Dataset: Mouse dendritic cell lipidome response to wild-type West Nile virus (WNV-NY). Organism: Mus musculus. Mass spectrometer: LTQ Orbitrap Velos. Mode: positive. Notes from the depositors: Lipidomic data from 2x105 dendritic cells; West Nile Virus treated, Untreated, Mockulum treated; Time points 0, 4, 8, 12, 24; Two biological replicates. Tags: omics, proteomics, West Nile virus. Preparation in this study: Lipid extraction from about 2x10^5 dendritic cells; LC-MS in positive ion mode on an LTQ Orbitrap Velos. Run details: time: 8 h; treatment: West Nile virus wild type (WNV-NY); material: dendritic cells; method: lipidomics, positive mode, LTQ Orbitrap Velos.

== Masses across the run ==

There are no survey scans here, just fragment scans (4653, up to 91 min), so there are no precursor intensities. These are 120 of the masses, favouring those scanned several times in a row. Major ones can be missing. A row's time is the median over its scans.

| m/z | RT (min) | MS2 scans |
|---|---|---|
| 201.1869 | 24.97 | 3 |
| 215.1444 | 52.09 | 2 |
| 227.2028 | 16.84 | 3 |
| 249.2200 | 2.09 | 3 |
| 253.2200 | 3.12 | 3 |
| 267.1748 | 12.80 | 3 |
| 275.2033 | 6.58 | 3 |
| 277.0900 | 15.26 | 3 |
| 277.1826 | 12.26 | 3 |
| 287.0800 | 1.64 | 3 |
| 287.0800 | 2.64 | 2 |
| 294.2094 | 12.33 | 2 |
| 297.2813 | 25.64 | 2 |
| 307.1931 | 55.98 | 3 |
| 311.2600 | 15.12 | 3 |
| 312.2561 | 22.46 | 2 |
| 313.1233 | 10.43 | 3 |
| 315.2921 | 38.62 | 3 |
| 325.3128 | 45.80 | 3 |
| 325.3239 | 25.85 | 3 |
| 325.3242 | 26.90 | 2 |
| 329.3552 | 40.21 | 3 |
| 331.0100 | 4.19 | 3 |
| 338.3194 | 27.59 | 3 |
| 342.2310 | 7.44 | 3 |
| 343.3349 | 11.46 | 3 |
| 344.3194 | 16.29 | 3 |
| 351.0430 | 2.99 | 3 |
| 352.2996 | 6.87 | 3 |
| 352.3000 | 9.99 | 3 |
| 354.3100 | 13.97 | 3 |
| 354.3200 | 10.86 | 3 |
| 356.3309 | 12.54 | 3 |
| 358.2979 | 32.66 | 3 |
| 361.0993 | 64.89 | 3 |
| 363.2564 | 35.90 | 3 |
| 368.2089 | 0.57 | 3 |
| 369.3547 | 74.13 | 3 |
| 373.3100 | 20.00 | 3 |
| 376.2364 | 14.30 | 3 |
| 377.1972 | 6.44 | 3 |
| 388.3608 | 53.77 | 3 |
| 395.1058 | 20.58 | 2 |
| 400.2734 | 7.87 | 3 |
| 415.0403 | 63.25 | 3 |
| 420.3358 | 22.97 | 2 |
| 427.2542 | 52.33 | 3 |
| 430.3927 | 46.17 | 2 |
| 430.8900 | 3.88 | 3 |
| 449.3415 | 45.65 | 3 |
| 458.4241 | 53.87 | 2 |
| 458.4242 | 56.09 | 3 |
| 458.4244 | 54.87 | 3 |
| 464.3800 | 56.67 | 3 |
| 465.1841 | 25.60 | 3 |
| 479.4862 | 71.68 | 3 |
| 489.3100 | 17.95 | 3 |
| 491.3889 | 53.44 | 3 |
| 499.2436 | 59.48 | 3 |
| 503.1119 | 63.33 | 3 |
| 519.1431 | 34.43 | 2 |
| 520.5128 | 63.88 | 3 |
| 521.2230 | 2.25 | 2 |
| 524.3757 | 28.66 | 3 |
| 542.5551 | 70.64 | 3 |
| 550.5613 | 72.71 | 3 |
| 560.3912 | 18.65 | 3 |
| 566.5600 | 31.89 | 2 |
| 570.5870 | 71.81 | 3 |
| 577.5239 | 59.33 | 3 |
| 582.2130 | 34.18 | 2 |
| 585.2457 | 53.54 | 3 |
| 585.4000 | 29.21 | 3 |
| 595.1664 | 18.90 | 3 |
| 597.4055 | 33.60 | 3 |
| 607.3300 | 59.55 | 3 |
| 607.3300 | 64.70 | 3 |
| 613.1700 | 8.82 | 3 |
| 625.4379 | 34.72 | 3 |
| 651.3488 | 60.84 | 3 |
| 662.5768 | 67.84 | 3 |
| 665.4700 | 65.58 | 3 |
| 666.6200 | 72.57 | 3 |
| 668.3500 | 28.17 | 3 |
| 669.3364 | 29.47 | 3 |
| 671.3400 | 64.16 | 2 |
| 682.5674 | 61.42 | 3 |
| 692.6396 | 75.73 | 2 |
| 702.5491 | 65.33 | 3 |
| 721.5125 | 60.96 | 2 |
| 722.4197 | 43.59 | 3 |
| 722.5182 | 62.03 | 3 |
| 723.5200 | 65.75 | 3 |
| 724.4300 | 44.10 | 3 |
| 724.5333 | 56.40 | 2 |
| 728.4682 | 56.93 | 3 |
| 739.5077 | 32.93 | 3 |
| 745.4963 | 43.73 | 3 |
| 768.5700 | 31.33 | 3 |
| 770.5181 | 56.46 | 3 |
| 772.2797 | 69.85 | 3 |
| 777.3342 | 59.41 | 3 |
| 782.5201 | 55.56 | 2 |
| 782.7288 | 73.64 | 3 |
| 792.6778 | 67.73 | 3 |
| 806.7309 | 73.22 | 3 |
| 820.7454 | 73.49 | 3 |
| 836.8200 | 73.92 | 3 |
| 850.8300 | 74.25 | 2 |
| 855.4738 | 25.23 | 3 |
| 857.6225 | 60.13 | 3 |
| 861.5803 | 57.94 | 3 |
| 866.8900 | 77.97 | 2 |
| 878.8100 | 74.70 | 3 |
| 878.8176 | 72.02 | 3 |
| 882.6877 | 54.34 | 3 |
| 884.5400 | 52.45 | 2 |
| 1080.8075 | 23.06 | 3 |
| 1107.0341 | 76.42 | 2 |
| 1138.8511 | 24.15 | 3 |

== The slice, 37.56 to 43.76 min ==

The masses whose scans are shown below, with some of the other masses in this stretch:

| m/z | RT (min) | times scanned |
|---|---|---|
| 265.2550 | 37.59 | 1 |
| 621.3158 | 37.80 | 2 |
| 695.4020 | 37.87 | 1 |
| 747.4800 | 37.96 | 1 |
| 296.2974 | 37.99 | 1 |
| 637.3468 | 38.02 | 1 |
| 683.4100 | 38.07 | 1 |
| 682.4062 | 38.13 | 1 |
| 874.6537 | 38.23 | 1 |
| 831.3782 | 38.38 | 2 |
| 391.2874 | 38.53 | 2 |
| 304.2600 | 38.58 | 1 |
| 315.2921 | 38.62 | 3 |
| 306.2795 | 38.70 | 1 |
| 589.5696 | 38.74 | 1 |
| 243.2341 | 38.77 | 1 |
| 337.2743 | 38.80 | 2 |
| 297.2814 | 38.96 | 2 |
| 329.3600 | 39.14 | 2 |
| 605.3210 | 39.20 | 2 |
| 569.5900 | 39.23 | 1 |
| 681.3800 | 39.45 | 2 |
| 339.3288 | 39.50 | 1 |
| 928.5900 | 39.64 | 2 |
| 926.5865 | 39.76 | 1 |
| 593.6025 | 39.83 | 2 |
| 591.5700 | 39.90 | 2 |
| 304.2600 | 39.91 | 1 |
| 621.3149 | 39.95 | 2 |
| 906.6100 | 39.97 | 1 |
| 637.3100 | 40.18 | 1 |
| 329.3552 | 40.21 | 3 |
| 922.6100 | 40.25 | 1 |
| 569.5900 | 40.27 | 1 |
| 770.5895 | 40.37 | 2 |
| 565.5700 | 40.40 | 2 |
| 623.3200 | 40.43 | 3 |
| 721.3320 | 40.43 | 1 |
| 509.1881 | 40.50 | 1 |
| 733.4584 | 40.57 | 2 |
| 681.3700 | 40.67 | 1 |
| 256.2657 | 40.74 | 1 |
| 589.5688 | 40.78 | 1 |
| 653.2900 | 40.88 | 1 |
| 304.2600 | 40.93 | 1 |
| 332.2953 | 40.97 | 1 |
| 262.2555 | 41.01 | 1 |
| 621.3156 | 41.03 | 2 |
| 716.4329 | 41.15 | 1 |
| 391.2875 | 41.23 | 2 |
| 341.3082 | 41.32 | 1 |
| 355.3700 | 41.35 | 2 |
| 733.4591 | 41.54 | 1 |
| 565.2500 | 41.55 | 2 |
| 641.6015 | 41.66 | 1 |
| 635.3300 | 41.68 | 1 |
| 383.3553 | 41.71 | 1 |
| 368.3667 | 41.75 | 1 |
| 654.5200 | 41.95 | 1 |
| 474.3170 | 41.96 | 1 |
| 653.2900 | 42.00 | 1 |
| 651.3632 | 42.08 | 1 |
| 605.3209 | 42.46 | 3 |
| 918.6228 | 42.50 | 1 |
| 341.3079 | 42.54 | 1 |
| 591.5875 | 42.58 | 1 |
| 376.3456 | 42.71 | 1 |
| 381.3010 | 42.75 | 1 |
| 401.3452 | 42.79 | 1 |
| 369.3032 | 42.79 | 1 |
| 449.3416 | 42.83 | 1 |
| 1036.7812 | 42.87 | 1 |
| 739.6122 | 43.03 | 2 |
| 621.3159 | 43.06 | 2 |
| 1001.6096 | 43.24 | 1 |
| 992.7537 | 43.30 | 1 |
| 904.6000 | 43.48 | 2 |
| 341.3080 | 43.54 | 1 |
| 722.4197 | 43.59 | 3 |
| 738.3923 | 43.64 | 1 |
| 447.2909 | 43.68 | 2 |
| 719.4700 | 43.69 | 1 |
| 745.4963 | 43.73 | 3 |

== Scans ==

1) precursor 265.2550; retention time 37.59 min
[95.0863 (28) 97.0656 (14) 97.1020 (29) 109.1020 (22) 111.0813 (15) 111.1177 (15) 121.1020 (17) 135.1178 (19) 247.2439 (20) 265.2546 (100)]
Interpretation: The ion is C18H33O+. Confidence 1.00. Likely class: Fatty Acyls.
Peak formulas, by exact mass: m/z 265.2546 C18H33O+ (precursor) | m/z 247.2439 C18H31+ loss of H2O | m/z 135.1178 C10H15+ | m/z 121.1020 C9H13+ | m/z 111.1177 C8H15+ | m/z 111.0813 C7H11O+ | m/z 109.1020 C8H13+ | m/z 97.1020 C7H13+ | m/z 97.0656 C6H9O+ | m/z 95.0863 C7H11+

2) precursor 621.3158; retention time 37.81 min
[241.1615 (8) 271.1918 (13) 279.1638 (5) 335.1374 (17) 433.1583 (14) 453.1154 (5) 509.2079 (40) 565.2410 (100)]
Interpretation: The ion is C33H51O7P2+. This scan alone may not settle the call. Some main peaks are unassigned, so the spectrum may be mixed.

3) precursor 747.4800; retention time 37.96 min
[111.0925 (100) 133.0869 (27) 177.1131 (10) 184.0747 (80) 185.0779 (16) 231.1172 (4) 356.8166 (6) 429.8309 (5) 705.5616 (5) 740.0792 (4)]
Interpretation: Low-mass fragments fit 133.0869 C6H13O3+, 111.0925 C6H11N2+. Often a marker: 133.0869 (polyethylene glycol unit); isomers are possible.

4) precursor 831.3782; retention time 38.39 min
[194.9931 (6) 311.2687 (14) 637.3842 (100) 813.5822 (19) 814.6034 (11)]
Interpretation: Best ion formula, uncertain: C32H56N8NaO16+. Confidence 0.66.

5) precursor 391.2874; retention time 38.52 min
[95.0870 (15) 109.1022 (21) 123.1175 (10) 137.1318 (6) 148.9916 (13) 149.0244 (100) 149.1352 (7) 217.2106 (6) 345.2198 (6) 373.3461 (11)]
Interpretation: C24H39O4+; most likely C24H38O4 as [M+H]+. No structure assigned. Confidence 0.86. Likely class: Benzene and substituted derivatives.
Peak formulas, by exact mass: m/z 149.0244 C8H5O3+ | m/z 123.1175 C9H15+ | m/z 109.1022 C8H13+ | m/z 95.0870 C7H11+
Chance of each structure for C24H38O4 [M+H]+: Diisooctyl phthalate, CC(C)CCCCCOC(=O)c1ccccc1C(=O)OCCCCCC(C)C (0.05) | Dioctyl Phthalate, CCCCCCCCOC(=O)c1ccccc1C(=O)OCCCCCCCC (0.05) | Di-n-2-propylpentylphthalate, CCCC(CCC)COC(=O)c1ccccc1C(=O)OCC(CCC)CCC (0.04) | something else (0.86)

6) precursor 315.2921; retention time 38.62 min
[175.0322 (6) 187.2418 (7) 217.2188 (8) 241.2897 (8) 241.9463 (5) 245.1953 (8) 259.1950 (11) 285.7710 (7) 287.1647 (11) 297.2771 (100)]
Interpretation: Best ion formula, uncertain: C19H39O3+.

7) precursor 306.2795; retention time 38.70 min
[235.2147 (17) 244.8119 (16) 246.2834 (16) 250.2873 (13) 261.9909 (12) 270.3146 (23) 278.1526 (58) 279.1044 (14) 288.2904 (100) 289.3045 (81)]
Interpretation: Best ion formula, uncertain: C18H37NNaO+. Another ion of the same compound would help confirm this. Some main peaks are unassigned, so the spectrum may be mixed.

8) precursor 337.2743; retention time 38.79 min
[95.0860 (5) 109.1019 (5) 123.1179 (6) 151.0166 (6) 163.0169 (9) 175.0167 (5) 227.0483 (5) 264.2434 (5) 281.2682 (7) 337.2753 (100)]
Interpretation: Best ion formula, uncertain: C21H37O3+.

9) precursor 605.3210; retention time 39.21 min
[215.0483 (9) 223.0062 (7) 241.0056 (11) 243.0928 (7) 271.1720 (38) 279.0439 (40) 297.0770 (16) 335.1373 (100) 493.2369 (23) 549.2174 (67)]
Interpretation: The ion is C33H51O6P2+. This scan alone may not settle the call.

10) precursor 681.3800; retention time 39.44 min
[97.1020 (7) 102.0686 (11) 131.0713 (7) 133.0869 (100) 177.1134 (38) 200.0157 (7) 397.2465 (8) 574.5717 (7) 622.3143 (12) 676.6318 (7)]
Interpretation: Low-mass fragments fit 133.0869 C6H13O3+, 131.0713 C6H11O3+, 97.1020 C7H13+. Often a marker: 133.0869 (polyethylene glycol unit); isomers are possible.

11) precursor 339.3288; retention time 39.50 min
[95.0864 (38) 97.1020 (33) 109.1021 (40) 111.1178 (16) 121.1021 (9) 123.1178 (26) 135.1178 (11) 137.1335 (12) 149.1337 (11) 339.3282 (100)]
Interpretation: The ion is C22H43O2+. Confidence 0.98.
Peak formulas, by exact mass: m/z 339.3282 C22H43O2+ (precursor) | m/z 149.1337 C11H17+ | m/z 137.1335 C10H17+ | m/z 135.1178 C10H15+ | m/z 123.1178 C9H15+ | m/z 121.1021 C9H13+ | m/z 111.1178 C8H15+ | m/z 109.1021 C8H13+ | m/z 97.1020 C7H13+ | m/z 95.0864 C7H11+

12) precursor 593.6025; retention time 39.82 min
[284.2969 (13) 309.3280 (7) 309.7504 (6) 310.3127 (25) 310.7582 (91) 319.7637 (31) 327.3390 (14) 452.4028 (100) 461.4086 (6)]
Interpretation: Best ion formula, uncertain: C38H77N2O2+. Some main peaks are unassigned, so the spectrum may be mixed.

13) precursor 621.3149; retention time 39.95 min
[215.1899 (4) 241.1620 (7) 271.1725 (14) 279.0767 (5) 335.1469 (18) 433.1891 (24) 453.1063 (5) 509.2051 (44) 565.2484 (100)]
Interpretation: The ion is C33H51O7P2+. This scan alone may not settle the call.

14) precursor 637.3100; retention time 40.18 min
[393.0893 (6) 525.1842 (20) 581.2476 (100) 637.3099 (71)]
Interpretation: Formula candidates: C33H51O8P2+, score 0.22. Precursor loses C4H8 to 581.2476.

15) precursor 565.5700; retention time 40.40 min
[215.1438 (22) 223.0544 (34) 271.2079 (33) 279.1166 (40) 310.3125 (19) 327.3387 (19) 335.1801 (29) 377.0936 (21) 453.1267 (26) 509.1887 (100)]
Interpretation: Best ion formula, uncertain: C36H73N2O2+.

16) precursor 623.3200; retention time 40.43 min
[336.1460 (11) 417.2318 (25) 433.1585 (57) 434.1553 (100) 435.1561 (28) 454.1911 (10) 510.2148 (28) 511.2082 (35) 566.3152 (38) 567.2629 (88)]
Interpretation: Best ion formula, uncertain: C33H51O7P2+. What was isolated is the M+2 isotope of that ion.

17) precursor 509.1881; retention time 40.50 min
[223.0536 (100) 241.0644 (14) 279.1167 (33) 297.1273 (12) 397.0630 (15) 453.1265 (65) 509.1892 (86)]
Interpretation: Likely metal adduct ion. Confidence 0.66.

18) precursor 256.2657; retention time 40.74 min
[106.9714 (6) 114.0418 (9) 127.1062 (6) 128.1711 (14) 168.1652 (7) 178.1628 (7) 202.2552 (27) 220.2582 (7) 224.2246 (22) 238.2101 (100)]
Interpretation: Best ion formula, uncertain: C16H34NO+. Some main peaks are unassigned, so the spectrum may be mixed.

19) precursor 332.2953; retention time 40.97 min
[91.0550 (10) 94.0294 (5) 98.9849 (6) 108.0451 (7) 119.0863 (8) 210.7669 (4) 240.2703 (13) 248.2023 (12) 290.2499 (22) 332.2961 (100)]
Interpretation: Best ion formula, uncertain: C22H38NO+. Confidence 0.67.
Peak formulas, by exact mass: m/z 332.2961 C22H38NO+ (precursor) | m/z 290.2499 C19H32NO+ loss of C3H6 | m/z 248.2023 C16H26NO+ loss of C6H12 | m/z 240.2703 C16H34N+ loss of C6H4O | m/z 119.0863 C9H11+ | m/z 108.0451 C6H6NO+ | m/z 94.0294 C5H4NO+ | m/z 91.0550 C7H7+

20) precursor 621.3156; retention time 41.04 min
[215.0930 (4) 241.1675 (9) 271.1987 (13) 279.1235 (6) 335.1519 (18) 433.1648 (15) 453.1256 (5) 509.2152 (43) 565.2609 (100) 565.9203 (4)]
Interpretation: The ion is C33H51O7P2+. This scan alone may not settle the call.

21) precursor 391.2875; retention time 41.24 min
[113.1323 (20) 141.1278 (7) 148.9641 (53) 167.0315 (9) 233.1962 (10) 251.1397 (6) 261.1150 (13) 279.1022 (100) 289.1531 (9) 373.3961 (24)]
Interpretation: C24H39O4+; most likely C24H38O4 as [M+H]+. No structure assigned. Some main peaks are unassigned, so the spectrum may be mixed.

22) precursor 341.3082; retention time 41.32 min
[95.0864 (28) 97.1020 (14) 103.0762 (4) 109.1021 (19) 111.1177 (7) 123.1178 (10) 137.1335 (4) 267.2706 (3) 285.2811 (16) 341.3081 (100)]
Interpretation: The ion is C21H41O3+. Confidence 1.00. Likely class: Glycerolipids.
Peak formulas, by exact mass: m/z 341.3081 C21H41O3+ (precursor) | m/z 285.2811 C18H37O2+ loss of C3H4O | m/z 267.2706 C18H35O+ loss of C3H6O2 | m/z 137.1335 C10H17+ | m/z 123.1178 C9H15+ | m/z 111.1177 C8H15+ | m/z 109.1021 C8H13+ | m/z 103.0762 C5H11O2+ | m/z 97.1020 C7H13+ | m/z 95.0864 C7H11+

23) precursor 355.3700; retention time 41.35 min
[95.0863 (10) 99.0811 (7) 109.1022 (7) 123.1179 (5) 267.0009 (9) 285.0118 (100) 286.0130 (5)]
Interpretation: Likely siloxane background ion. Confidence 0.95.

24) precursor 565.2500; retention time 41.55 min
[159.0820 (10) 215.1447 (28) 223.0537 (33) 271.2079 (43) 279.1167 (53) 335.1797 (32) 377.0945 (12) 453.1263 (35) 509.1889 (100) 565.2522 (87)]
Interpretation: Best ion formula, uncertain: C29H43O7P2+. Confidence 0.58.
Peak formulas, by exact mass: m/z 565.2522 C29H43O7P2+ (precursor) | m/z 509.1889 C25H35O7P2+ loss of C4H8 | m/z 453.1263 C21H27O7P2+ | m/z 377.0945 C15H23O7P2+ | m/z 335.1797 C19H28O3P+ | m/z 279.1167 C15H20O3P+ | m/z 271.2079 C19H27O+ | m/z 223.0537 C11H12O3P+ | m/z 215.1447 C15H19O+ | m/z 159.0820 C11H11O+

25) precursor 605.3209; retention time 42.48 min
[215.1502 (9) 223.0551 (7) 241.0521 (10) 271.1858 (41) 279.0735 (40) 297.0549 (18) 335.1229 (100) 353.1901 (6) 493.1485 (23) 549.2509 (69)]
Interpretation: The ion is C33H51O6P2+. This scan alone may not settle the call. Some main peaks are unassigned, so the spectrum may be mixed.

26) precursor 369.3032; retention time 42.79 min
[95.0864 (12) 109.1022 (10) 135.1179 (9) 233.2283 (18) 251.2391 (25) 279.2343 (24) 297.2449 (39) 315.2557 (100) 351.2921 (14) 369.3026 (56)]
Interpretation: The ion is C22H41O4+. Confidence 0.92.
Peak formulas, by exact mass: m/z 369.3026 C22H41O4+ (precursor) | m/z 351.2921 C22H39O3+ loss of H2O | m/z 315.2557 C18H35O4+ loss of C4H6 | m/z 297.2449 C18H33O3+ loss of C4H8O | m/z 279.2343 C18H31O2+ loss of C4H10O2 | m/z 251.2391 C17H31O+ | m/z 233.2283 C17H29+ | m/z 135.1179 C10H15+ | m/z 109.1022 C8H13+ | m/z 95.0864 C7H11+
Chance of each structure: 1,6-dioxacyclotetracosane-7,24-dione, O=C1CCCCCCCCCCCCCCCCC(=O)OCCCCO1 as [M+H]+ (0.14) | O=C(O)CCCCCCCCCCCCCCCCC(=O)OCCCCO as [M+H-H2O]+ (in silico) (0.04) | something else (0.82)

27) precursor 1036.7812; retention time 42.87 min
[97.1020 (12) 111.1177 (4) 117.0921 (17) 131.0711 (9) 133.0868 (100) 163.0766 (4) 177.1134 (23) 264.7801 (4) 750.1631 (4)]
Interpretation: C52H110NO18+; most likely C52H106O18 as [M+NH4]+. No structure assigned. Confidence 0.76.
Peak formulas, by exact mass: m/z 177.1134 C8H17O4+ | m/z 163.0766 C10H11O2+ | m/z 133.0868 C6H13O3+ | m/z 131.0711 C6H11O3+ | m/z 117.0921 C6H13O2+ | m/z 111.1177 C8H15+ | m/z 97.1020 C7H13+
Chance of each structure for C52H106O18 [M+NH4]+: CCCCCCCCCCCCCCCCCCOCCOCCOCCOCCOCCOCCOCCOCCOCCOCCOCCOCCOCCOCCOCCOCCOCCO (0.48) | something else (0.52)

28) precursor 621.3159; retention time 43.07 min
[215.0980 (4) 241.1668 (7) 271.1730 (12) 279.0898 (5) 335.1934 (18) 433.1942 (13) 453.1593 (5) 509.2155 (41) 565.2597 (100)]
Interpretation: The ion is C33H51O7P2+. This scan alone may not settle the call.

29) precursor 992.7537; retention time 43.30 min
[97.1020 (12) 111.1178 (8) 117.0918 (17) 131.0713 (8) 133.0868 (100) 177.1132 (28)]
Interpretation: [M+NH4]+ of C50H102O17; a weak lead is CCCCCCCCCCCCCCCCCCOCCOCCOCCOCCOCCOCCOCCOCCOCCOCCOCCOCCOCCOCCOCCOCCO or something close to it. Confidence 0.52.
Peak formulas, by exact mass: m/z 177.1132 C8H17O4+ | m/z 133.0868 C6H13O3+ | m/z 131.0713 C6H11O3+ | m/z 117.0918 C6H13O2+ | m/z 111.1178 C8H15+ | m/z 97.1020 C7H13+
Chance of each structure for C50H102O17 [M+NH4]+: CCCCCCCCCCCCCCCCCCOCCOCCOCCOCCOCCOCCOCCOCCOCCOCCOCCOCCOCCOCCOCCOCCO (0.41) | CC(C)CCCCCCCCCCCCCCCOCCOCCOCCOCCOCCOCCOCCOCCOCCOCCOCCOCCOCCOCCOCCOCCO (0.05) | something else (0.54)

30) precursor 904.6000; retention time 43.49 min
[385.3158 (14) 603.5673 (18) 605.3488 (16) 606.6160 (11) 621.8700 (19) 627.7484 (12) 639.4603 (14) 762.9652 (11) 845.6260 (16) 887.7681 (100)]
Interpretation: Best ion formula, uncertain: C47H87NO13P+. Some main peaks are unassigned, so the spectrum may be mixed.

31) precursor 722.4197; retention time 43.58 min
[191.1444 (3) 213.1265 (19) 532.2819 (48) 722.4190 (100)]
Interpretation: C42H57N3NaO6+; most likely C42H57N3O6 as [M+Na]+. No structure assigned. Confidence 0.89. Likely class: Benzene and substituted derivatives.
Peak formulas, by exact mass: m/z 722.4190 C42H57N3NaO6+ (precursor) | m/z 532.2819 C29H39N3NaO5+ | m/z 213.1265 C13H18NaO+ | m/z 191.1444 C13H19O+

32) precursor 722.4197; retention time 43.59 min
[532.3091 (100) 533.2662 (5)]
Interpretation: [M+Na]+ of C42H57N3O6; best candidate, uncertain: Antioxidant TH-1790, Cc1cc(C(C)(C)C)c(O)c(C)c1Cn1c(=O)n(Cc2c(C)cc(C(C)(C)C)c(O)c2C)c(=O)n(Cc2c(C)cc(C(C)(C)C)c(O)c2C)c1=O. Confidence 0.53. Likely class: Benzene and substituted derivatives. This scan alone may not settle the call.
Peak formulas, by exact mass: m/z 533.2662 C29H38N2NaO6+
Chance of each structure for C42H57N3O6 [M+Na]+: Antioxidant TH-1790, Cc1cc(C(C)(C)C)c(O)c(C)c1Cn1c(=O)n(Cc2c(C)cc(C(C)(C)C)c(O)c2C)c(=O)n(Cc2c(C)cc(C(C)(C)C)c(O)c2C)c1=O (0.53) | CCc1cc(Cn2c(=O)n(Cc3cc(CC)c(O)c(C(C)(C)C)c3)c(=O)n(Cc3cc(CC)c(O)c(C(C)(C)C)c3)c2=O)cc(C(C)(C)C)c1O (0.03) | CC(C)c1cc(Cn2c(=O)n(Cc3cc(C(C)C)c(O)c(C(C)C)c3)c(=O)n(Cc3cc(C(C)C)c(O)c(C(C)C)c3)c2=O)cc(C(C)C)c1O (0.03) | something else (0.41)

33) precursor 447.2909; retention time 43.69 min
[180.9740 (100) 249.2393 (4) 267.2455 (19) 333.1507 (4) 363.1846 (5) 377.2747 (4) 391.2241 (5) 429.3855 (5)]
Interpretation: Best ion formula, uncertain: C23H44O6P+. This scan alone may not settle the call. Some main peaks are unassigned, so the spectrum may be mixed.

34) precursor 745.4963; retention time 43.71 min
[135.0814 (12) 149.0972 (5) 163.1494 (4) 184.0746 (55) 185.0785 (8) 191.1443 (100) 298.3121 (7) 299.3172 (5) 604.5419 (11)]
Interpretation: Formula candidates: C35H75N2O10P2+, score 0.15. Low-mass fragments fit 135.0814 C9H11O+.

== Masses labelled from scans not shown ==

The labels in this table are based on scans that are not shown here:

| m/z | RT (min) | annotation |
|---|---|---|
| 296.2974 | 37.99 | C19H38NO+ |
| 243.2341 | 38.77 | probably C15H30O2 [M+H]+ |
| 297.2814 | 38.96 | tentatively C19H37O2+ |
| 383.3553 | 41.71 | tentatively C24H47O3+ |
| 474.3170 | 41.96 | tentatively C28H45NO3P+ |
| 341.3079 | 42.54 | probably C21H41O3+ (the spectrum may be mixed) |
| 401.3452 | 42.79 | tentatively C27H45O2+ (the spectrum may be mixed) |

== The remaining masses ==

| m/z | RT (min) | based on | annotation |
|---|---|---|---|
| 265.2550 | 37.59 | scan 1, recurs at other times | C18H33O+ (perhaps background, or a peak's tail) |
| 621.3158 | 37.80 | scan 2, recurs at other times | probably C33H51O7P2+ (the spectrum may be mixed) (perhaps background, or a peak's tail) |
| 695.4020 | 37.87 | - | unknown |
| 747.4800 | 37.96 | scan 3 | unknown |
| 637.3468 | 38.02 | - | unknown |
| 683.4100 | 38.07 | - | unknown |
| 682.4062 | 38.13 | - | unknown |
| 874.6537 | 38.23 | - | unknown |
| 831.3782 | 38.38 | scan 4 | tentatively C32H56N8NaO16+ |
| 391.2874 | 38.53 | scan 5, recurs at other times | probably C24H38O4 [M+H]+ (perhaps background, or a peak's tail) |
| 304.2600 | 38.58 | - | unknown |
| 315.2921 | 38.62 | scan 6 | tentatively C19H39O3+ |
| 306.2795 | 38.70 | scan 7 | tentatively C18H37NNaO+ (the spectrum may be mixed) |
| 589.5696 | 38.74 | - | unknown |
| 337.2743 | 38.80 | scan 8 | tentatively C21H37O3+ |
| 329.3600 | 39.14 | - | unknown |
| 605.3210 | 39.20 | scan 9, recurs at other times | probably C33H51O6P2+ (perhaps background, or a peak's tail) |
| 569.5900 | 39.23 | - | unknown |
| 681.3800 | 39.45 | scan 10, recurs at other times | unknown (perhaps background, or a peak's tail) |
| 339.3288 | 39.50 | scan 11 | C22H43O2+ |
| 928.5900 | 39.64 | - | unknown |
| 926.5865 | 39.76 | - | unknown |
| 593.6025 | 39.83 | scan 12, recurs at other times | tentatively C38H77N2O2+ (the spectrum may be mixed) (perhaps background, or a peak's tail) |
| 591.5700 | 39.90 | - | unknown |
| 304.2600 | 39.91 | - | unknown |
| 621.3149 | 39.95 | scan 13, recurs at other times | probably C33H51O7P2+ (perhaps background, or a peak's tail) |
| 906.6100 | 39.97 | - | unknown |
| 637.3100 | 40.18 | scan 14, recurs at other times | unknown (perhaps background, or a peak's tail) |
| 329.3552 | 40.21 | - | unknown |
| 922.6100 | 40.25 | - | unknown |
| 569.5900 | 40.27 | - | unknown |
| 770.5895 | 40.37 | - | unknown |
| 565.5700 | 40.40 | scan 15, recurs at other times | tentatively C36H73N2O2+ (perhaps background, or a peak's tail) |
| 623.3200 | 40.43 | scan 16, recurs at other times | perhaps an isotope peak of C33H51O7P2+ (perhaps background, or a peak's tail) |
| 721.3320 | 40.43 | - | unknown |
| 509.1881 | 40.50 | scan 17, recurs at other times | probably a metal adduct ion (perhaps background, or a peak's tail) |
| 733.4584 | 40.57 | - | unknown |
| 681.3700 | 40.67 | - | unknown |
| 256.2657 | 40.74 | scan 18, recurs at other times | tentatively C16H34NO+ (the spectrum may be mixed) (perhaps background, or a peak's tail) |
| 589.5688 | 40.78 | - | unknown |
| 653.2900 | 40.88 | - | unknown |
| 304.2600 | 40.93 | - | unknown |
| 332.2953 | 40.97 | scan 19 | tentatively C22H38NO+ |
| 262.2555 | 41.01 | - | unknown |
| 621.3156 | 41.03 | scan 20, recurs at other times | probably C33H51O7P2+ (perhaps background, or a peak's tail) |
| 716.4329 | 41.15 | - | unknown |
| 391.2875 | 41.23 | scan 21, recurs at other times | probably C24H38O4 [M+H]+ (the spectrum may be mixed) (perhaps background, or a peak's tail) |
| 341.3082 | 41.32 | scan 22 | C21H41O3+ |
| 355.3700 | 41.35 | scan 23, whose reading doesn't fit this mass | unknown |
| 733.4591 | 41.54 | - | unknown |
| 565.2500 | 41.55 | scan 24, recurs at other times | tentatively C29H43O7P2+ (perhaps background, or a peak's tail) |
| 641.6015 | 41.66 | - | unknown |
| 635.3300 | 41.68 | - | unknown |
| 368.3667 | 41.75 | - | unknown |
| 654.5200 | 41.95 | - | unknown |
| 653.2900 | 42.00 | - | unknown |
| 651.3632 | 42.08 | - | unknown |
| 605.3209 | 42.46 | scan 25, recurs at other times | probably C33H51O6P2+ (the spectrum may be mixed) (perhaps background, or a peak's tail) |
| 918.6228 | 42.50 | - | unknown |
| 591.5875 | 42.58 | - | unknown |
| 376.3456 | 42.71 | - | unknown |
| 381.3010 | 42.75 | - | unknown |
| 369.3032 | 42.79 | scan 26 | C22H41O4+ |
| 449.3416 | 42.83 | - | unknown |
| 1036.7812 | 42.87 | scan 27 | probably C52H106O18 [M+NH4]+ |
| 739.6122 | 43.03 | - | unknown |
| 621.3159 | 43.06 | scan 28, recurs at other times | probably C33H51O7P2+ (perhaps background, or a peak's tail) |
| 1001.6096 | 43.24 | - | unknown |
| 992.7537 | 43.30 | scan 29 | tentatively CCCCCCCCCCCCCCCCCCOCCOCCOCCOCCOCCOCCOCCOCCOCCOCCOCCOCCOCCOCCOCCOCCO or an isomer, C50H102O17 [M+NH4]+, usually a lab contaminant |
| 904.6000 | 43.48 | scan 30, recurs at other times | tentatively C47H87NO13P+ (the spectrum may be mixed) (perhaps background, or a peak's tail) |
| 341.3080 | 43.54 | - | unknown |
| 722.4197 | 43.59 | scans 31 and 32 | tentatively Antioxidant TH-1790, C42H57N3O6 [M+Na]+, usually a lab contaminant |
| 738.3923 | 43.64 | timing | probably [M+K]+ of the molecule that gives 722.4197 (tentatively Antioxidant TH-1790), usually a lab contaminant |
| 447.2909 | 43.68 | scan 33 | tentatively C23H44O6P+ (the spectrum may be mixed) |
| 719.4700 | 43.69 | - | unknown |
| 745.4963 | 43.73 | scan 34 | unknown |

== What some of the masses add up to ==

- At 43.59 min, 2 masses probably come from one molecule, tentatively Antioxidant TH-1790 (C42H57N3O6), usually a lab contaminant: 722.4197 [M+Na]+ and 738.3923 [M+K]+.